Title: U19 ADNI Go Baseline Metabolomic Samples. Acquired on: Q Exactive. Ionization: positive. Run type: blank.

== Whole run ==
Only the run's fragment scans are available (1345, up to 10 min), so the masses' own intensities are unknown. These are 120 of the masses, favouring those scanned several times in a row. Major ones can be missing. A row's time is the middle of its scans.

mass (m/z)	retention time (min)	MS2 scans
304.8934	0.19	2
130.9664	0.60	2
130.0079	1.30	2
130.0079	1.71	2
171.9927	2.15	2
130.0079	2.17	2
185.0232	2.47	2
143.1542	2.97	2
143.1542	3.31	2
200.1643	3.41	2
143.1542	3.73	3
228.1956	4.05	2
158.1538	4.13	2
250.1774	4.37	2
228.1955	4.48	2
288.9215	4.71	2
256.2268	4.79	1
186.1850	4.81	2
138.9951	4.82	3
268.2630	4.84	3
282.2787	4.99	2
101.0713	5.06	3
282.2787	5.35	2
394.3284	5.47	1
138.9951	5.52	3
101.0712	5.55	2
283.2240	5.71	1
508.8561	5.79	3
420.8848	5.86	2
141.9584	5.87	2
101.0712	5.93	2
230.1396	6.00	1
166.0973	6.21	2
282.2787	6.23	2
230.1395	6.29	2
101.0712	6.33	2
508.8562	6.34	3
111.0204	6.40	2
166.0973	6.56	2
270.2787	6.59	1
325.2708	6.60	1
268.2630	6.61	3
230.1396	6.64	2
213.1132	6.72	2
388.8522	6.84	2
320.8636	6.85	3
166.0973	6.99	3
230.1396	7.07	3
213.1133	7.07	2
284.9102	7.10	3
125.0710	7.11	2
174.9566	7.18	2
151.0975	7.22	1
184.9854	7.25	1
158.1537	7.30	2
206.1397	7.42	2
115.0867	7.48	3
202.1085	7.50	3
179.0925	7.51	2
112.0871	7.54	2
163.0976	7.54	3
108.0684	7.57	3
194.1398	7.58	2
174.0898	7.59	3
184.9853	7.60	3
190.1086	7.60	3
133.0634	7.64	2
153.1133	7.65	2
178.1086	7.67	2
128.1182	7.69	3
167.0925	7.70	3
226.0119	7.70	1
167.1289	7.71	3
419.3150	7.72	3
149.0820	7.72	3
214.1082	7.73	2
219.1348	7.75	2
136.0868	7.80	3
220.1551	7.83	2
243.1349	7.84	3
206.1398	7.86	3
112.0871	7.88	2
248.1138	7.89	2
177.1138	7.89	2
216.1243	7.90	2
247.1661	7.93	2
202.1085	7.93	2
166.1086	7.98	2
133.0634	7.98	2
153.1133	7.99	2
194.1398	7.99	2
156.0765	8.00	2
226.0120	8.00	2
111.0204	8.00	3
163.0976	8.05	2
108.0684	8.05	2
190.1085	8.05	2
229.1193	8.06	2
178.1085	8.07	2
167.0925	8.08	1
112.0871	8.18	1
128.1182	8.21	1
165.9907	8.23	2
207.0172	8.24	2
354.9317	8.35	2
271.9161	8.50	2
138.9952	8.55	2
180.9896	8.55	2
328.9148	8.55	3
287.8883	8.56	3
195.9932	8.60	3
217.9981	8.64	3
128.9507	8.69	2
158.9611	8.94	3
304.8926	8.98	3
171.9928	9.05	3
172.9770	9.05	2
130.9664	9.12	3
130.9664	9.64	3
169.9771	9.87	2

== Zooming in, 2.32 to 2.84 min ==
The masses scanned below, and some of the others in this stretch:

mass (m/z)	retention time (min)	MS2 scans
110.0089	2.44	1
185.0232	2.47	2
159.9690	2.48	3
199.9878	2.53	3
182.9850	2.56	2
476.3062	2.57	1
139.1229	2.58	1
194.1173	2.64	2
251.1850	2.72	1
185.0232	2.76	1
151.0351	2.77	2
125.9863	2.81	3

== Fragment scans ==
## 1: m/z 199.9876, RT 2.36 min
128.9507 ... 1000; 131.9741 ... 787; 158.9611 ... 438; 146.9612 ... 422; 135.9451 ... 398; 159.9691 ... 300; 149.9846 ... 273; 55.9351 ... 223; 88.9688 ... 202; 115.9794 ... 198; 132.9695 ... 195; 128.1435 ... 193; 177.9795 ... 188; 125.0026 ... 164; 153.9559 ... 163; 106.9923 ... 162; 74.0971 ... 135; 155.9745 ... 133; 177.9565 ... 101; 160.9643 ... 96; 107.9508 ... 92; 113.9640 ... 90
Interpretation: Likely inorganic or metal-containing ion. (p = 0.80)

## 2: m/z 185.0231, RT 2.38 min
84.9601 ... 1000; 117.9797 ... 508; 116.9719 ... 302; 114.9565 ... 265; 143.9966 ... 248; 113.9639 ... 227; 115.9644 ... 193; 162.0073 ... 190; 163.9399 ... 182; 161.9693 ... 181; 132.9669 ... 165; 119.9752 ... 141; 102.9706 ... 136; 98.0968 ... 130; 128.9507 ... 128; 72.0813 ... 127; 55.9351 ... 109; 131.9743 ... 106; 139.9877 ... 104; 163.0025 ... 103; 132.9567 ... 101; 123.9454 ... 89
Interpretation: Likely inorganic or metal-containing ion. (p = 0.80)

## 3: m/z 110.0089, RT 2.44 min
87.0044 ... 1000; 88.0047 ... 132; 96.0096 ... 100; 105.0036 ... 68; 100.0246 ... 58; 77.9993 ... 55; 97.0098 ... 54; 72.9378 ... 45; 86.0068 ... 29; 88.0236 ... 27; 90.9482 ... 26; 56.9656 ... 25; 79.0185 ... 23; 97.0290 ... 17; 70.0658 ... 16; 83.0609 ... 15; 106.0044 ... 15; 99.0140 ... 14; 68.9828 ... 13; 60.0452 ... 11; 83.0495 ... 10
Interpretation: Likely magnesium adduct ion: MgC3H4NO2+. (p = 0.94)

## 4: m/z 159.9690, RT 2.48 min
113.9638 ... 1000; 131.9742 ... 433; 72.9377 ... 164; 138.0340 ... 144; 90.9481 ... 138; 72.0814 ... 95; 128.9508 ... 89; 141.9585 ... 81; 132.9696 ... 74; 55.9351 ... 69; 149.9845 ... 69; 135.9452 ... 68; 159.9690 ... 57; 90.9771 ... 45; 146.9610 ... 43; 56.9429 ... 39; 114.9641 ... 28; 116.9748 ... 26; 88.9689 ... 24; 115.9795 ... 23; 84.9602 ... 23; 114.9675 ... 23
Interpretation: Likely inorganic or metal-containing ion. (p = 0.80)

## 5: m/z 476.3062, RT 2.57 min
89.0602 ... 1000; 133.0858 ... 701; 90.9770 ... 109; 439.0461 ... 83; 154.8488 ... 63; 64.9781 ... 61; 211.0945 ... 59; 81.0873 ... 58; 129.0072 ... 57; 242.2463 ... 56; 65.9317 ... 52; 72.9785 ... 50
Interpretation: [M+NH4]+ of C20H42O11, probably decaethylene glycol, OCCOCCOCCOCCOCCOCCOCCOCCOCCOCCO. (p = 0.81). Likely class: Organooxygen compounds.
Candidates for C20H42O11 [M+NH4]+, with the chance of each:
  decaethylene glycol, OCCOCCOCCOCCOCCOCCOCCOCCOCCOCCO 0.81
  COC(COCCOCCOCCOCCOCCOCCOCCOCCO)OC 0.04
  none of these 0.15
Annotated peaks:
  89.0602: C4H9O2+
  133.0858: C6H13O3+

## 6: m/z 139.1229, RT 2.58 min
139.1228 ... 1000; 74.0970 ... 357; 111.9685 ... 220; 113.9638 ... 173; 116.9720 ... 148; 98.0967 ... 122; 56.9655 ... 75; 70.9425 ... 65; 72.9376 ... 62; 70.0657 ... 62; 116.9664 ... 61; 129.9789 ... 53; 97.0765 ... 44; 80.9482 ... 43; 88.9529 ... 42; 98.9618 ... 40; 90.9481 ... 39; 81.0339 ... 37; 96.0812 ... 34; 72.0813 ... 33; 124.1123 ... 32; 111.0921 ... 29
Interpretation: Ion formula probably C8H15N2+. The call may need more than this one scan.

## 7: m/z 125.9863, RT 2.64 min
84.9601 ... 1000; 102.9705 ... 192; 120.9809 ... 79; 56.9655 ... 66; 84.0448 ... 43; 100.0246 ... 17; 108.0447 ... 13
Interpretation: Likely calcium adduct ion: CaC3H4NO2+. (p = 0.65)

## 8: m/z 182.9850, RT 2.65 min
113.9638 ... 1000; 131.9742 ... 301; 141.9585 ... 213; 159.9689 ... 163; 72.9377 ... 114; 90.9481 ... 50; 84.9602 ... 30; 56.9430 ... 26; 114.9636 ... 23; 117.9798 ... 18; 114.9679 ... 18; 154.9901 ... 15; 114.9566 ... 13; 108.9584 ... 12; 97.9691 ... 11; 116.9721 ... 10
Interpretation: Likely inorganic or metal-containing ion. (p = 0.80)

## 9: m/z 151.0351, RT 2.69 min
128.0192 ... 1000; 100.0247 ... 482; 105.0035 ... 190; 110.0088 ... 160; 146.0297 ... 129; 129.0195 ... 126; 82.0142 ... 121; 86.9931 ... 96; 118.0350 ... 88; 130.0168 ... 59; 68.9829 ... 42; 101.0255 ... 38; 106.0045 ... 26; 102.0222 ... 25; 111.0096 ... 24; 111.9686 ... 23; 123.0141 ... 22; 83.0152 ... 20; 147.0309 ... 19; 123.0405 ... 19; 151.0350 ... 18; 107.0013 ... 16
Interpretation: Likely magnesium adduct ion: MgC5H7N2O2+. (p = 0.79)

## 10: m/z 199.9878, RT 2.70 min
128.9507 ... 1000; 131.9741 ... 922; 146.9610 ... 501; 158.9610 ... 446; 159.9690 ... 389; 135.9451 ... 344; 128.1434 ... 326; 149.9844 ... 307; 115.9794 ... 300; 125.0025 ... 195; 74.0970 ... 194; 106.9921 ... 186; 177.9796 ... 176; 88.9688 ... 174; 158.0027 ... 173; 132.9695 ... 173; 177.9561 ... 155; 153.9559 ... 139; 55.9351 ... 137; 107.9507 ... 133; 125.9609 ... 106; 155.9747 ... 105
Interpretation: Likely inorganic or metal-containing ion. (p = 0.80)

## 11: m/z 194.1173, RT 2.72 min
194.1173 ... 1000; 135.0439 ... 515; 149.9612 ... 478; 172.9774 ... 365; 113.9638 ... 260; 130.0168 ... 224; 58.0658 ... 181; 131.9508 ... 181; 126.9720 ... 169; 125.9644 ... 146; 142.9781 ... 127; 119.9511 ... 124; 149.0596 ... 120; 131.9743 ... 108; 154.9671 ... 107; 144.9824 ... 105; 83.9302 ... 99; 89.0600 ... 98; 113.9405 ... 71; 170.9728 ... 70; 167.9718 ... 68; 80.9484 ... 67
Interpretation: Ion formula C11H16NO2+; adduct and structure open. A better scan would help confirm this. Much of the strong signal is not assigned to this ion.

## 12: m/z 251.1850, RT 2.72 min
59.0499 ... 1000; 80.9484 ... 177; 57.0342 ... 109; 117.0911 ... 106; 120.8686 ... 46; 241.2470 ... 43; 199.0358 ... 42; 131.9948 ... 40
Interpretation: [M+H]+ of C12H26O5; best candidate, uncertain: Tetrapropylene glycol, CC(O)COC(C)COC(C)COC(C)CO. (p = 0.51). Likely class: Organooxygen compounds.
Candidates for C12H26O5 [M+H]+, with the chance of each:
  Tetrapropylene glycol, CC(O)COC(C)COC(C)COC(C)CO 0.51
  CC(O)COC(C)COCC(C)OCC(C)O 0.06
  1-[2-[2-(2-hydroxypropoxy)propoxy]propoxy]propan-2-ol, CC(O)COCC(C)OCC(C)OCC(C)O 0.05
  CC(O)COCC(C)OC(C)COCC(C)O 0.05
  3-[3-[3-(3-hydroxypropoxy)propoxy]propoxy]propan-1-ol, OCCCOCCCOCCCOCCCO 0.05
  none of these 0.28
Annotated peaks:
  57.0342: C3H5O+
  59.0499: C3H7O+
  117.0911: C6H13O2+

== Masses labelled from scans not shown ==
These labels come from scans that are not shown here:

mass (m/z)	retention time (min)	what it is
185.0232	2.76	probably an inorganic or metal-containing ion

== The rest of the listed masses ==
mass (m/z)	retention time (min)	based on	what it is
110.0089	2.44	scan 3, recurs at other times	probably a magnesium adduct ion (perhaps background, or a peak's tail)
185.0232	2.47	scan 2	probably an inorganic or metal-containing ion
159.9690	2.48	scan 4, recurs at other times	probably an inorganic or metal-containing ion (perhaps background, or a peak's tail)
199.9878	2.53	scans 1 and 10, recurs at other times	probably an inorganic or metal-containing ion (perhaps background, or a peak's tail)
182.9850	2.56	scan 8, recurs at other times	probably an inorganic or metal-containing ion (perhaps background, or a peak's tail)
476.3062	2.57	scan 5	likely decaethylene glycol, C20H42O11 [M+NH4]+, usually a lab contaminant
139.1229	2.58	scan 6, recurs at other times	tentatively C8H15N2+ (perhaps background, or a peak's tail)
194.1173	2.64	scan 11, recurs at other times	probably C11H16NO2+ (the spectrum may be mixed) (perhaps background, or a peak's tail)
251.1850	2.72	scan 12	tentatively Tetrapropylene glycol, C12H26O5 [M+H]+, usually a lab contaminant
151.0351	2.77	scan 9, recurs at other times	probably a magnesium adduct ion (perhaps background, or a peak's tail)
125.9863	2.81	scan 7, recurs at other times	probably a calcium adduct ion (perhaps background, or a peak's tail)